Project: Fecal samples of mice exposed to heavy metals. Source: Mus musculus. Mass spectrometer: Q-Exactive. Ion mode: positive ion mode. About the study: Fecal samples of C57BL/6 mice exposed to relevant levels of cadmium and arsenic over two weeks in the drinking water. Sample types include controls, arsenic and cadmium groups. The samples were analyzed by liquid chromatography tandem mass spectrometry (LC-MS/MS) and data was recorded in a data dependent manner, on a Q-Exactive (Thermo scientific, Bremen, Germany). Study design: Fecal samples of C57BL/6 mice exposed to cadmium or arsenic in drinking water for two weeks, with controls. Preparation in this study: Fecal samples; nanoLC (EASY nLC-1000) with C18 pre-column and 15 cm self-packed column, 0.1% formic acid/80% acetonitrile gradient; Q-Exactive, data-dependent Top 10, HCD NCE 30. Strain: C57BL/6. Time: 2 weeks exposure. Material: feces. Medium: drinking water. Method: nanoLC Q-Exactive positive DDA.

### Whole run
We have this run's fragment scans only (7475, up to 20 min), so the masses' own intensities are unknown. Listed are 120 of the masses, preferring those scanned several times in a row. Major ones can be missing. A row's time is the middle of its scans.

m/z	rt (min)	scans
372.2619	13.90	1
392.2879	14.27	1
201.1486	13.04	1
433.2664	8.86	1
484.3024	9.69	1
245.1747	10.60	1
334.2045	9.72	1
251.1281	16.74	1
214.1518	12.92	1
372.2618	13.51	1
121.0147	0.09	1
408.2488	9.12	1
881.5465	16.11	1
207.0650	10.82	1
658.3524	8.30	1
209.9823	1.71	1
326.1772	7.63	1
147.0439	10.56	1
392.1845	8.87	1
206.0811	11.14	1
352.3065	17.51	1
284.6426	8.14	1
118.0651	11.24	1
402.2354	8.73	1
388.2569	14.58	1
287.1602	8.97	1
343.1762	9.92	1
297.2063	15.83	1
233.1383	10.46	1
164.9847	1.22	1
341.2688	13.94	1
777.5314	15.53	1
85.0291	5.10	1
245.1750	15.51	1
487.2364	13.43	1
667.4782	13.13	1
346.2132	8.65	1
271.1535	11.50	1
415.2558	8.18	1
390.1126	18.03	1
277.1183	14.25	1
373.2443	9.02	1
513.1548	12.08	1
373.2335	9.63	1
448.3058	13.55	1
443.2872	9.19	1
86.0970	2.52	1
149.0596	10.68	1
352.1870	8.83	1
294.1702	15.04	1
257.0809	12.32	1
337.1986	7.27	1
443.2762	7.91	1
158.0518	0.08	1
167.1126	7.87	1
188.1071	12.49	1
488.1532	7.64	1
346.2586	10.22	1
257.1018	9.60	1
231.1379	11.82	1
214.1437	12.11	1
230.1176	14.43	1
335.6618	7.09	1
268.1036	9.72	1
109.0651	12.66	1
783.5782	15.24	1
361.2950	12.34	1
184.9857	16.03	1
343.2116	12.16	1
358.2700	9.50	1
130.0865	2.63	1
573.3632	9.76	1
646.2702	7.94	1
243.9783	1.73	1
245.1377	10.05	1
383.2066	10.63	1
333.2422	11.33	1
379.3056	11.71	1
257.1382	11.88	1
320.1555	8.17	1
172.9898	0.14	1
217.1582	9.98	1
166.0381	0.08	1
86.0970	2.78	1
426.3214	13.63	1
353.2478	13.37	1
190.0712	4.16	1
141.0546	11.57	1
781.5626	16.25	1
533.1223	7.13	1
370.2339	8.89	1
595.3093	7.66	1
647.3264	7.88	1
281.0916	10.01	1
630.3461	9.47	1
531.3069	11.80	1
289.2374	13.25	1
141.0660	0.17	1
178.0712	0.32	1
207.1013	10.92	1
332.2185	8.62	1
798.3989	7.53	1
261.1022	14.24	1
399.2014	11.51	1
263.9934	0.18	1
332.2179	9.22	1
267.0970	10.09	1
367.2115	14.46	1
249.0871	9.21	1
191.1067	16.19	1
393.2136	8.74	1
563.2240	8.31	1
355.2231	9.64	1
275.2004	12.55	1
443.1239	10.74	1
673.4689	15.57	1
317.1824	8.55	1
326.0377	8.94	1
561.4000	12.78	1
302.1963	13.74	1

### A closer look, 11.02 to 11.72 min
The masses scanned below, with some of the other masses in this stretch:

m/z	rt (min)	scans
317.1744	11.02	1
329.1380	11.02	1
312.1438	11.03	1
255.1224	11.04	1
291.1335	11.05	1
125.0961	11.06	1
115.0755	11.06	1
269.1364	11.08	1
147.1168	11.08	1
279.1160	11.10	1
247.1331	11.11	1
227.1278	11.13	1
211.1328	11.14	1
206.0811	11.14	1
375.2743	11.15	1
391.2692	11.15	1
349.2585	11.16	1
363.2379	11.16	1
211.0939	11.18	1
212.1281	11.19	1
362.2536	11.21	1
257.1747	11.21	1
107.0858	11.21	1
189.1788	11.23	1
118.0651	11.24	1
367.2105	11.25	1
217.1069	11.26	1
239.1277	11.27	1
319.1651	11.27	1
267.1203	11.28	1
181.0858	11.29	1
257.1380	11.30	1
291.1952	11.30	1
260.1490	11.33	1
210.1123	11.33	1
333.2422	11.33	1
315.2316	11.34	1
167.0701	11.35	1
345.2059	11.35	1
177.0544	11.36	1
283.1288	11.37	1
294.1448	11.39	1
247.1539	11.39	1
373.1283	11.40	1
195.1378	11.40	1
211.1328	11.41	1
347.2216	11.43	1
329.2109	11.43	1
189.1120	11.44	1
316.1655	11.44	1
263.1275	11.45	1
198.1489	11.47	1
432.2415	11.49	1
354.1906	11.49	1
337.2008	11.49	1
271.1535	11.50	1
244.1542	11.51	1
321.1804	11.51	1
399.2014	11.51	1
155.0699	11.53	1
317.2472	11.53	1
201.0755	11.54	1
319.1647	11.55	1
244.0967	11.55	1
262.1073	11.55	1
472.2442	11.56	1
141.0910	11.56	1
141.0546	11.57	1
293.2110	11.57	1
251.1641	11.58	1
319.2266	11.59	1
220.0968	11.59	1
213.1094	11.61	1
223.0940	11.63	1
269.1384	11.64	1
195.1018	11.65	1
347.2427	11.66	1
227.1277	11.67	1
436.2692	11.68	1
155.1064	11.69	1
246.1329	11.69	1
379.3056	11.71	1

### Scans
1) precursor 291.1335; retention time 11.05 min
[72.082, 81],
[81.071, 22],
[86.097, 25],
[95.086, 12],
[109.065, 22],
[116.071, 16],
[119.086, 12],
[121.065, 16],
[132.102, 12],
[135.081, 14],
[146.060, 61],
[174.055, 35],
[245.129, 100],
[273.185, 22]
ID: C15H19N2O4+; most likely C15H18N2O4 as [M+H]+. No structure assigned. Class: Carboxylic acids and derivatives.
Peak assignments:
245.129 C14H17N2O2+ (CH2O2 lost)
174.055 C10H8NO2+
146.060 C9H8NO+
135.081 C9H11O+
132.102 C6H14NO2+
121.065 C8H9O+
119.086 C9H11+
116.071 C5H10NO2+
109.065 C7H9O+
95.086 C7H11+
86.097 C5H12N+
81.071 C6H9+
72.082 C4H10N+

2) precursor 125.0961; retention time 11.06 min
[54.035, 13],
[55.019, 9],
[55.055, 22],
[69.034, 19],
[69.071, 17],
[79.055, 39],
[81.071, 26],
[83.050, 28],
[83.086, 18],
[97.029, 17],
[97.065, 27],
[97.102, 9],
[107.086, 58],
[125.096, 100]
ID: C8H13O+; most likely C8H12O as [M+H]+. No structure assigned.
Peak assignments:
125.096 precursor
107.086 C8H11+ (H2O lost)
97.102 C7H13+ (CO lost)
97.065 C6H9O+ (C2H4 lost)
83.086 C6H11+ (C2H2O lost)
83.050 C5H7O+ (C3H6 lost)
81.071 C6H9+ (C2H4O lost)
79.055 C6H7+ (C2H6O lost)
69.071 C5H9+ (C3H4O lost)
69.034 C4H5O+ (C4H8 lost)
55.055 C4H7+ (C4H6O lost)
55.019 C3H3O+ (C5H10 lost)

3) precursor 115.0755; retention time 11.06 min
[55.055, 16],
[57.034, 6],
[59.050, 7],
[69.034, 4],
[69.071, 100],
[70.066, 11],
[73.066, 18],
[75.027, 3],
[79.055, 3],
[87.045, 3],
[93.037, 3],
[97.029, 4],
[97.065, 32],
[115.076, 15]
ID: Precursor loses H2O to 97.065, C2H2O to 73.066, CH2O2 to 69.071, C2H4O2 to 55.055. Low-mass fragments fit 97.065 C6H9O+, 73.066 C4H9O+, 70.066 C4H8N+, 69.071 C5H9+, 59.050 C3H7O+, 57.034 C3H5O+, 55.055 C4H7+.

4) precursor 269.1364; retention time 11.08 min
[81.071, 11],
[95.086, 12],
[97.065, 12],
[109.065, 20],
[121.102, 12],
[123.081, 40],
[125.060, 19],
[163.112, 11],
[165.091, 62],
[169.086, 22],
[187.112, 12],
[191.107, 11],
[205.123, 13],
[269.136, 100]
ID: C12H22NaO5+; most likely C12H22O5 as [M+Na]+. No structure assigned. This ion alone may not settle the call.
Peak assignments:
269.136 precursor
191.107 C12H15O2+
169.086 C9H13O3+
165.091 C10H13O2+
163.112 C11H15O+
125.060 C7H9O2+
123.081 C8H11O+
121.102 C9H13+
109.065 C7H9O+
97.065 C6H9O+
95.086 C7H11+
81.071 C6H9+

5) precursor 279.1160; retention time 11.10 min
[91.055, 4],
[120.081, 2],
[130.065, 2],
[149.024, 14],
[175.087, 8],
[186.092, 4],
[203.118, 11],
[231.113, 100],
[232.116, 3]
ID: C14H19N2O2S+; most likely C14H18N2O2S as [M+H]+. No structure assigned.
Peak assignments:
231.113 C13H15N2O2+ (CH4S lost)
203.118 C12H15N2O+ (C2H4OS lost)
175.087 C10H11N2O+
91.055 C7H7+
Chance of each structure for C14H18N2O2S [M+H]+:
3-benzyl-6-(2-methylsulfanylethyl)piperazine-2,5-dione, CSCCC1NC(=O)C(Cc2ccccc2)NC1=O (in silico), p=0.20
other, p=0.80

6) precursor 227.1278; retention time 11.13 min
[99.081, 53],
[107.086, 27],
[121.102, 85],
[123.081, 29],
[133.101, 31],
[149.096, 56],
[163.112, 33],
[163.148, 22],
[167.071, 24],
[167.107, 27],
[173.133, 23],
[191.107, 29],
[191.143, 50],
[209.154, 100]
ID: C12H19O4+; most likely C12H18O4 as [M+H]+. No structure assigned.
Peak assignments:
191.107 C12H15O2+ (2 H2O lost)
167.107 C10H15O2+ (C2H4O2 lost)
167.071 C9H11O3+ (C3H8O lost)
163.112 C11H15O+ (CH2O2 + H2O lost)
149.096 C10H13O+ (C2H6O3 lost)
133.101 C10H13+ (C2H6O4 lost)
123.081 C8H11O+
121.102 C9H13+
107.086 C8H11+
99.081 C6H11O+

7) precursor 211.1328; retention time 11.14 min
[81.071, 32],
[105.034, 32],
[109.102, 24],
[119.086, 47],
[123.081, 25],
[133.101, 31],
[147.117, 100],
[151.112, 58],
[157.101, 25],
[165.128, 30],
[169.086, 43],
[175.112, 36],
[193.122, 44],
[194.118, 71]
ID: C12H19O3+; most likely C12H18O3 as [M+H]+. No structure assigned.
Peak assignments:
193.122 C12H17O2+ (H2O lost)
175.112 C12H15O+ (2 H2O lost)
169.086 C9H13O3+ (C3H6 lost)
165.128 C11H17O+ (CH2O2 lost)
157.101 C12H13+ (3 H2O lost)
151.112 C10H15O+ (C2H4O2 lost)
147.117 C11H15+ (CH2O2 + H2O lost)
133.101 C10H13+ (C2H6O3 lost)
123.081 C8H11O+ (C4H8O2 lost)
119.086 C9H11+ (C3H8O3 lost)
109.102 C8H13+
105.034 C7H5O+
81.071 C6H9+
Chance of each structure for C12H18O3 [M+H]+:
Jasmonic acid, CCC=CCC1C(=O)CCC1CC(=O)O, p=0.17
1-oxacyclotridec-11-ene-2,13-dione, O=C1C=CCCCCCCCCC(=O)O1, p=0.08
3-[(E)-oct-1-enyl]oxolane-2,5-dione, CCCCCCC=CC1CC(=O)OC1=O, p=0.05
other, p=0.70

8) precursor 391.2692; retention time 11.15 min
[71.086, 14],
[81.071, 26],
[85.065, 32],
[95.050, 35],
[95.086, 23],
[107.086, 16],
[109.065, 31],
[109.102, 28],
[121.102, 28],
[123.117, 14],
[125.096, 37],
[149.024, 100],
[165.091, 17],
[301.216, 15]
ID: Best ion formula, uncertain: C20H39O7+.
Peak assignments:
301.216 C20H29O2+
165.091 C10H13O2+
149.024 C8H5O3+
125.096 C8H13O+
123.117 C9H15+
121.102 C9H13+
109.102 C8H13+
109.065 C7H9O+
107.086 C8H11+
95.086 C7H11+
95.050 C6H7O+
85.065 C5H9O+
81.071 C6H9+
71.086 C5H11+

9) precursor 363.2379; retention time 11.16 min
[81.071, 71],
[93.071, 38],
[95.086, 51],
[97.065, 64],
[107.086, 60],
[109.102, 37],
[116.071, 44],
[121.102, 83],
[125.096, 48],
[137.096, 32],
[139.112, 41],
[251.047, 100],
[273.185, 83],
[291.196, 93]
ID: Low-mass fragments fit 121.102 C9H13+, 116.071 C5H10NO2+, 109.102 C8H13+, 107.086 C8H11+, 97.065 C6H9O+, 95.086 C7H11+, 93.071 C7H9+, 81.071 C6H9+.

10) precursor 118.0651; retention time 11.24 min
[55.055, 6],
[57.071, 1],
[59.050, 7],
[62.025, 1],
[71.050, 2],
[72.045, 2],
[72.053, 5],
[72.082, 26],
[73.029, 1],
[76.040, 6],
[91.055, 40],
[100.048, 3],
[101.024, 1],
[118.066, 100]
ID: Composition C8H8N+; not identified further. May be an in-source fragment.

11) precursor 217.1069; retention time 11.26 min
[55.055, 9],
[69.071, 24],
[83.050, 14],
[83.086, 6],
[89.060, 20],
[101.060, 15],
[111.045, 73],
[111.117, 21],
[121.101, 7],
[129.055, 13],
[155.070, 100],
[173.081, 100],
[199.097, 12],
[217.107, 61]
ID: C10H17O5+; most likely C10H16O5 as [M+H]+. No structure assigned.
Peak assignments:
217.107 precursor
199.097 C10H15O4+ (H2O lost)
173.081 C8H13O4+ (C2H4O lost)
155.070 C8H11O3+ (C2H6O2 lost)
129.055 C6H9O3+ (C4H8O2 lost)
121.101 C9H13+ (CH4O5 lost)
111.117 C8H15+
111.045 C6H7O2+
101.060 C5H9O2+
89.060 C4H9O2+
83.086 C6H11+
83.050 C5H7O+
69.071 C5H9+
55.055 C4H7+
Chance of each structure:
Lactone G (AA-DEG), O=C1CCCCC(=O)OCCOCCO1 as [M+H]+, p=0.38
bis(2-hydroxyethyl) hexanedioate, O=C(CCCCC(=O)OCCO)OCCO as [M+H-H2O]+, p=0.08
other, p=0.54

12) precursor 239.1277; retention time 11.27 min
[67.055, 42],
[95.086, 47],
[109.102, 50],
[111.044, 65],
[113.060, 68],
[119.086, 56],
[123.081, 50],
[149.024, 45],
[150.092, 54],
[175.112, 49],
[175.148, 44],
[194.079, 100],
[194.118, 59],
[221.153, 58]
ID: Precursor loses CH2O2 + H2O to 175.112. Low-mass fragments fit 123.081 C8H11O+, 119.086 C9H11+, 113.060 C6H9O2+, 111.044 C6H7O2+, 109.102 C8H13+, 95.086 C7H11+, 67.055 C5H7+.

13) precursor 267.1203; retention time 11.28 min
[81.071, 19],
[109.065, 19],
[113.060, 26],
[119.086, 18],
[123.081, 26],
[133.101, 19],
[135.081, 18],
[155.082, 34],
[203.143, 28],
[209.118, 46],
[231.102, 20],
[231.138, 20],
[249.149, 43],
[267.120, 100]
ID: Composition C12H20NaO5+; not identified further. This ion alone may not settle the call.
Peak assignments:
267.120 precursor
209.118 C12H17O3+
135.081 C9H11O+
133.101 C10H13+
123.081 C8H11O+
119.086 C9H11+
113.060 C6H9O2+
109.065 C7H9O+
81.071 C6H9+

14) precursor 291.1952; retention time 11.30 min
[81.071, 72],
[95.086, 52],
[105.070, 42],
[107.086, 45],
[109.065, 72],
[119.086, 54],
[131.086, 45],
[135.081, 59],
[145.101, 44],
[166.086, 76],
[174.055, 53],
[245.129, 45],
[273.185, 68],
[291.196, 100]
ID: Composition C18H27O3+; not identified further.
Peak assignments:
291.196 precursor
273.185 C18H25O2+ (H2O lost)
145.101 C11H13+
135.081 C9H11O+
131.086 C10H11+
119.086 C9H11+
109.065 C7H9O+
107.086 C8H11+
105.070 C8H9+
95.086 C7H11+
81.071 C6H9+

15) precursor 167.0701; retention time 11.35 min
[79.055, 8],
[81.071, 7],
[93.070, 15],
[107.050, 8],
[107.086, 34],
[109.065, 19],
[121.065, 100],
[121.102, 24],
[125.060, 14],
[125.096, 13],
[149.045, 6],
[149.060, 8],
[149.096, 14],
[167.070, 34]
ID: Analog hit: 3,4-dihydroxyphenylglycol | OCC(O)c1ccc(O)c(O)c1 | [M+H-H2O]+ | delta +14.0157 | +CH2. That gives C9H11O3+. The link is tentative.
Peak assignments:
167.070 precursor
149.060 C9H9O2+ (H2O lost)
125.060 C7H9O2+ (C2H2O lost)
121.065 C8H9O+ (CH2O2 lost)
109.065 C7H9O+ (C2H2O2 lost)
107.050 C7H7O+ (C2H4O2 lost)
93.070 C7H9+ (C2H2O3 lost)
81.071 C6H9+ (C3H2O3 lost)
79.055 C6H7+ (C3H4O3 lost)

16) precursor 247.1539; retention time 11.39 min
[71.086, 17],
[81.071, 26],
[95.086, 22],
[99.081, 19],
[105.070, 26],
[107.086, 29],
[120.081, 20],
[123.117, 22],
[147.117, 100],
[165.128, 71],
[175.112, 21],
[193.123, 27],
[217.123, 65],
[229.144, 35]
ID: Precursor loses H2O to 229.144, 3 H2O to 193.123. Low-mass fragments fit 123.117 C9H15+, 120.081 C8H10N+, 107.086 C8H11+, 105.070 C8H9+, 99.081 C6H11O+, 95.086 C7H11+, 81.071 C6H9+, 71.086 C5H11+.

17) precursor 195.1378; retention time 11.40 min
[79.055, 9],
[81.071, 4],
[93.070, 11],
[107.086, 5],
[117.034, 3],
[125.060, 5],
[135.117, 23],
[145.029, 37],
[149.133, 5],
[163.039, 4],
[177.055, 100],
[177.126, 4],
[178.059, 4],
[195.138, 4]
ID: Composition C12H19O2+; not identified further. Some main peaks are unassigned, so the spectrum may be mixed.

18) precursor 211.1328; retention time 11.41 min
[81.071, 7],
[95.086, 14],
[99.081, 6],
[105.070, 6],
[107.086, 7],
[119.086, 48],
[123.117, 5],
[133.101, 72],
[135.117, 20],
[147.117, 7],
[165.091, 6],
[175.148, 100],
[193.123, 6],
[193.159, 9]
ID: Composition C12H19O3+; not identified further. May be an in-source fragment.
Peak assignments:
193.123 C12H17O2+ (H2O lost)
165.091 C10H13O2+ (C2H6O lost)
147.117 C11H15+ (CH2O2 + H2O lost)
135.117 C10H15+ (C2H4O3 lost)
133.101 C10H13+ (C2H6O3 lost)
123.117 C9H15+ (C3H4O3 lost)
119.086 C9H11+ (C3H8O3 lost)
107.086 C8H11+
105.070 C8H9+
99.081 C6H11O+
95.086 C7H11+
81.071 C6H9+

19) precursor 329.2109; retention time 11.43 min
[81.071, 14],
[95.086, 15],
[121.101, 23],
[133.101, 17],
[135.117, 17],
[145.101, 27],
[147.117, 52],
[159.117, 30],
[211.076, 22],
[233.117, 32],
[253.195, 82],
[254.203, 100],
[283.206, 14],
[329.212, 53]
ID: Composition C21H29O3+; not identified further.
Peak assignments:
329.212 precursor
283.206 C20H27O+ (CH2O2 lost)
254.203 C19H26+•
253.195 C19H25+ (C2H4O3 lost)
233.117 C14H17O3+ (C7H12 lost)
159.117 C12H15+
147.117 C11H15+
145.101 C11H13+
135.117 C10H15+
133.101 C10H13+
121.101 C9H13+
95.086 C7H11+
81.071 C6H9+

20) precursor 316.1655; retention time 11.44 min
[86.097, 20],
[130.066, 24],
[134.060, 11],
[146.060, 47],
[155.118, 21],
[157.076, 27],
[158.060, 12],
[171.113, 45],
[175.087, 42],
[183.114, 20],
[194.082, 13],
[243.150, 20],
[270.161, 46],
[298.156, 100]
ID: Level 3: C17H21N3O3 | [M+H]+ | N1C(=O)C2CC3(O)c4ccccc4NC3N2C(=O)C1CC(C)C or isomer. Class: Indoles and derivatives.
Peak assignments:
298.156 C17H20N3O2+ (H2O lost)
270.161 C16H20N3O+ (CH2O2 lost)
243.150 C15H19N2O+ (C2H3NO2 lost)
183.114 C9H15N2O2+
175.087 C10H11N2O+
171.113 C8H15N2O2+
158.060 C10H8NO+
157.076 C10H9N2+
155.118 C8H15N2O+
146.060 C9H8NO+
134.060 C8H8NO+
130.066 C9H8N+
86.097 C5H12N+

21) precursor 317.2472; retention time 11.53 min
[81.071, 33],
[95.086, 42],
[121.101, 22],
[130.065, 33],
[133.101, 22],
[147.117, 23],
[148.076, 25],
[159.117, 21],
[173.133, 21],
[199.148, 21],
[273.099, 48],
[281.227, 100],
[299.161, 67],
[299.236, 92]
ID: Composition C21H33O2+; not identified further.
Peak assignments:
281.227 C21H29+ (2 H2O lost)
199.148 C15H19+
173.133 C13H17+
159.117 C12H15+
147.117 C11H15+
133.101 C10H13+
121.101 C9H13+
95.086 C7H11+
81.071 C6H9+
Chance of each structure for C21H32O2 [M+H]+:
pregnenolone, CC(=O)C1CCC2C3CC=C4CC(O)CCC4(C)C3CCC12C, p=0.07
5beta-pregnan-3,20-dione, CC(=O)C1CCC2C3CCC4CC(=O)CCC4(C)C3CCC12C, p=0.07
other, p=0.86

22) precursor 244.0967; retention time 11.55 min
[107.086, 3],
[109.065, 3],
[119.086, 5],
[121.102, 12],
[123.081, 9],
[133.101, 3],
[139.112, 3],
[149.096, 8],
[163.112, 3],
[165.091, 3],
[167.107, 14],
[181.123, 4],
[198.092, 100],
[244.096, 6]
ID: Best ion formula, uncertain: C14H14NO3+.
Peak assignments:
244.096 precursor
198.092 C13H12NO+ (CH2O2 lost)
123.081 C8H11O+
119.086 C9H11+

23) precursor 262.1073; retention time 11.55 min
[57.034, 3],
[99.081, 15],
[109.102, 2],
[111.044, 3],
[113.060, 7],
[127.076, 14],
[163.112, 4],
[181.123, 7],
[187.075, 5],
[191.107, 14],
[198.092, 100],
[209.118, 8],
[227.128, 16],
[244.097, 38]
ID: Best ion formula, uncertain: C14H16NO4+.
Peak assignments:
244.097 C14H14NO3+ (H2O lost)
198.092 C13H12NO+ (CH2O2 + H2O lost)
191.107 C12H15O2+ (C2HNO2 lost)
187.075 C12H11O2+ (C2H5NO2 lost)
163.112 C11H15O+ (C3HNO3 lost)
127.076 C7H11O2+
113.060 C6H9O2+
99.081 C6H11O+

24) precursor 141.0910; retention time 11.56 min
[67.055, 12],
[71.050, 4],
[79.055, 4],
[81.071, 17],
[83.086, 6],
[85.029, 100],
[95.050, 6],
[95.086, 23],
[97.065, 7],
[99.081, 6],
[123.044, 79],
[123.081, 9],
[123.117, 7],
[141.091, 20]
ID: C8H13O2+; most likely C8H12O2 as [M+H]+. No structure assigned.
Peak assignments:
141.091 precursor
123.081 C8H11O+ (H2O lost)
99.081 C6H11O+ (C2H2O lost)
97.065 C6H9O+ (C2H4O lost)
95.086 C7H11+ (CH2O2 lost)
95.050 C6H7O+ (C2H6O lost)
85.029 C4H5O2+ (C4H8 lost)
83.086 C6H11+ (C2H2O2 lost)
81.071 C6H9+ (C2H4O2 lost)
79.055 C6H7+ (C2H6O2 lost)
67.055 C5H7+ (C3H6O2 lost)

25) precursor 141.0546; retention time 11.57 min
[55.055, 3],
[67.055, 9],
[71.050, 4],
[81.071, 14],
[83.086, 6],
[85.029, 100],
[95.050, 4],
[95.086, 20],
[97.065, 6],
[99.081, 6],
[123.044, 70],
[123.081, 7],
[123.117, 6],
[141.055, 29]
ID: Composition C7H9O3+; not identified further.
Peak assignments:
141.055 precursor
123.044 C7H7O2+ (H2O lost)
97.065 C6H9O+ (CO2 lost)
95.050 C6H7O+ (CH2O2 lost)
85.029 C4H5O2+ (C3H4O lost)
67.055 C5H7+ (C2H2O3 lost)

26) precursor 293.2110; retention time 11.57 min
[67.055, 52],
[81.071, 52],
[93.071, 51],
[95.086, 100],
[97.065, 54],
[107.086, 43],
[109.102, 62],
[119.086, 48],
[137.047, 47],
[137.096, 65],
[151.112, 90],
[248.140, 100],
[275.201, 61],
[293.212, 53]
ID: Precursor loses H2O to 275.201. Low-mass fragments fit 119.086 C9H11+, 109.102 C8H13+, 107.086 C8H11+, 97.065 C6H9O+, 95.086 C7H11+, 93.071 C7H9+, 81.071 C6H9+, 67.055 C5H7+.

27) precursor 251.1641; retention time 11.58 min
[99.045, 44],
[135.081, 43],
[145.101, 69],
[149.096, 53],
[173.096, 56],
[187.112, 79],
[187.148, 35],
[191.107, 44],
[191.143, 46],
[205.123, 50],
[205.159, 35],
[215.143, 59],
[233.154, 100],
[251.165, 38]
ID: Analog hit: 5-hydroxyculmorin | CC1(C)C(O)CCC2(C)C3C(O)CC2(C)C(O)C31 | [M+H-H2O]+ | delta +13.9793 | +O -H2. That gives C15H23O3+. The link is tentative.
Peak assignments:
251.165 precursor
233.154 C15H21O2+ (H2O lost)
215.143 C15H19O+ (2 H2O lost)
205.159 C14H21O+ (CH2O2 lost)
191.143 C13H19O+ (C2H4O2 lost)
191.107 C12H15O2+ (C3H8O lost)
187.112 C13H15O+
173.096 C12H13O+
149.096 C10H13O+
145.101 C11H13+
135.081 C9H11O+
99.045 C5H7O2+

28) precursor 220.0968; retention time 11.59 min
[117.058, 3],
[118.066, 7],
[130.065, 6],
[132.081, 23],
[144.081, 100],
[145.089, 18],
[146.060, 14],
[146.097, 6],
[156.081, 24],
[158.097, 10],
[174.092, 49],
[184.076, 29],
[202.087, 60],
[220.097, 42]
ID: Formula C12H13NO3, ion [M+H]+. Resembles 2-hydroxy-3-(1H-indol-3-yl)butanoic acid (c1cccc2[nH]cc(C(C)C(O)C(=O)O)c12) but not peak for peak; possibly an isomer. Belongs to Indoles and derivatives.
Peak assignments:
220.097 precursor
202.087 C12H12NO2+ (H2O lost)
184.076 C12H10NO+ (2 H2O lost)
174.092 C11H12NO+ (CH2O2 lost)
158.097 C11H12N+ (CH2O3 lost)
156.081 C11H10N+ (CH2O2 + H2O lost)
146.097 C10H12N+ (C2H2O3 lost)
146.060 C9H8NO+ (C3H6O2 lost)
145.089 C10H11N+•
144.081 C10H10N+ (C2H4O3 lost)
132.081 C9H10N+ (C3H4O3 lost)
130.065 C9H8N+ (C3H6O3 lost)
118.066 C8H8N+

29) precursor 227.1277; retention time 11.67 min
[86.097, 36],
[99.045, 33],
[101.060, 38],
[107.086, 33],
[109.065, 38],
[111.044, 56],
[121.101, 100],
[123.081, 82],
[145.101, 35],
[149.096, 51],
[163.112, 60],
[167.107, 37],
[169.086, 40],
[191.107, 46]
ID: Precursor loses 2 H2O to 191.107, C2H4O2 to 167.107, CH2O2 + H2O to 163.112. Low-mass fragments fit 121.101 C9H13+, 111.044 C6H7O2+, 109.065 C7H9O+, 107.086 C8H11+, 101.060 C5H9O2+, 99.045 C5H7O2+, 86.097 C5H12N+.

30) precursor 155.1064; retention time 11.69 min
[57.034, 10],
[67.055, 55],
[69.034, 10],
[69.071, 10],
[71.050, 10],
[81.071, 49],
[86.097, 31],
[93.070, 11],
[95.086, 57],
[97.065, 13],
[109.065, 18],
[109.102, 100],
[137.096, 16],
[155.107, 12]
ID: Lipid FA 9:2 (C9H14O2, [M+H]+), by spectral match. (fatty acid).
Peak assignments:
155.107 precursor
137.096 C9H13O+ (H2O lost)
109.102 C8H13+ (CH2O2 lost)
109.065 C7H9O+ (C2H6O lost)
97.065 C6H9O+ (C3H6O lost)
95.086 C7H11+ (C2H4O2 lost)
93.070 C7H9+ (C2H6O2 lost)
81.071 C6H9+ (C3H6O2 lost)
71.050 C4H7O+ (C5H8O lost)
69.071 C5H9+ (C4H6O2 lost)
67.055 C5H7+ (C4H8O2 lost)
57.034 C3H5O+ (C6H10O lost)

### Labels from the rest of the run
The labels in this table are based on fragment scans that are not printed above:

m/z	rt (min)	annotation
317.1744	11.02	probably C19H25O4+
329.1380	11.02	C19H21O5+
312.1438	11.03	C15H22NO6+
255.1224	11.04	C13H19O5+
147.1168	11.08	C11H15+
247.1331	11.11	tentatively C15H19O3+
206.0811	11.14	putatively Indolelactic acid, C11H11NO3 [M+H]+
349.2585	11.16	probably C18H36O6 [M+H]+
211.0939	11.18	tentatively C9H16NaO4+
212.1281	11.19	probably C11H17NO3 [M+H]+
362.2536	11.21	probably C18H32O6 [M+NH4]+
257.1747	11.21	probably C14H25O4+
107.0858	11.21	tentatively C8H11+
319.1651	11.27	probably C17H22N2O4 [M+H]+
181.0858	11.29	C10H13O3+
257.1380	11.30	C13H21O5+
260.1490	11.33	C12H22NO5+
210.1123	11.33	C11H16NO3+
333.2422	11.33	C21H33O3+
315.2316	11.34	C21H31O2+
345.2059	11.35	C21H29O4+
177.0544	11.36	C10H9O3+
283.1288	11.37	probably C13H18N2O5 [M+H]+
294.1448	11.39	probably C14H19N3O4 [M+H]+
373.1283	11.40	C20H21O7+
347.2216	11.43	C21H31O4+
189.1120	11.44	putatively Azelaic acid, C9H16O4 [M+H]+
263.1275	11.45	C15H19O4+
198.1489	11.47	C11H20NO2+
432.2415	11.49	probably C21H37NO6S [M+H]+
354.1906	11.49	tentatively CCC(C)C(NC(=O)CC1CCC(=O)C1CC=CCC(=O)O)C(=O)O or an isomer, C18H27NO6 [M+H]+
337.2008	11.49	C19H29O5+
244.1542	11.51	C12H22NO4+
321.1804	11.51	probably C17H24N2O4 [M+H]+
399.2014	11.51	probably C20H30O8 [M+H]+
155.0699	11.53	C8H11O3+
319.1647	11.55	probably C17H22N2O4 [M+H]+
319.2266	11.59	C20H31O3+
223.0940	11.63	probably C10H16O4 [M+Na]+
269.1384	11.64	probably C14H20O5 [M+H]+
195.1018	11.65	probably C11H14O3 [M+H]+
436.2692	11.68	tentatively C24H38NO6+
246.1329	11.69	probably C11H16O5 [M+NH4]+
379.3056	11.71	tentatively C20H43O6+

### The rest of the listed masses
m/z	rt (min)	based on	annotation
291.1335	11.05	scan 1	probably C15H18N2O4 [M+H]+
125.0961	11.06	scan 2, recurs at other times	probably C8H12O [M+H]+ (perhaps background, or a peak's tail)
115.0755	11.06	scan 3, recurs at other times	unlabelled (perhaps background, or a peak's tail)
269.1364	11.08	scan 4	probably C12H22O5 [M+Na]+
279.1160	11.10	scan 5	probably C14H18N2O2S [M+H]+
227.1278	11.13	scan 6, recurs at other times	probably C12H18O4 [M+H]+ (perhaps background, or a peak's tail)
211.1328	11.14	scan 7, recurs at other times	probably C12H18O3 [M+H]+ (perhaps background, or a peak's tail)
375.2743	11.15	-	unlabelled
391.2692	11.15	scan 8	tentatively C20H39O7+
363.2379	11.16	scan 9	unlabelled
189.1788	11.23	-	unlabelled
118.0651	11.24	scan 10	probably C8H8N+
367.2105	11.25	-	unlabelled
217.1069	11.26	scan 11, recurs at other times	probably C10H16O5 [M+H]+ (perhaps background, or a peak's tail)
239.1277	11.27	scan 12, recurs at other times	unlabelled (perhaps background, or a peak's tail)
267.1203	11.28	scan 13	probably C12H20NaO5+
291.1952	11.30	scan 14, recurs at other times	C18H27O3+ (perhaps background, or a peak's tail)
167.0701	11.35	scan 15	C9H11O3+
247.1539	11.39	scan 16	unlabelled
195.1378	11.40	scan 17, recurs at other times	probably C12H19O2+ (the spectrum may be mixed) (perhaps background, or a peak's tail)
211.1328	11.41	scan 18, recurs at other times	C12H19O3+ (perhaps background, or a peak's tail)
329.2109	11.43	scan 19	C21H29O3+
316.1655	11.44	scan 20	tentatively CC(C)CC1NC(=O)C2CC3(O)c4ccccc4NC3N2C1=O or an isomer, C17H21N3O3 [M+H]+
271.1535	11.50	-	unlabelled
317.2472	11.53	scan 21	C21H33O2+
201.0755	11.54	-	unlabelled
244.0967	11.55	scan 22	tentatively C14H14NO3+
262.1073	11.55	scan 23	tentatively C14H16NO4+
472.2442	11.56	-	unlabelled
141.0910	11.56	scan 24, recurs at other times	probably C8H12O2 [M+H]+ (perhaps background, or a peak's tail)
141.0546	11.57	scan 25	C7H9O3+
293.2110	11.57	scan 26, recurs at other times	unlabelled (perhaps background, or a peak's tail)
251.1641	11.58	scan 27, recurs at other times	C15H23O3+ (perhaps background, or a peak's tail)
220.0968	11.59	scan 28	tentatively 2-hydroxy-3-(1H-indol-3-yl)butanoic acid or an isomer, C12H13NO3 [M+H]+
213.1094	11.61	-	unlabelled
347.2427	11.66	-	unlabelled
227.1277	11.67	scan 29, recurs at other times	unlabelled (perhaps background, or a peak's tail)
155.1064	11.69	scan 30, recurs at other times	putatively FA 9:2, C9H14O2 [M+H]+ (perhaps background, or a peak's tail)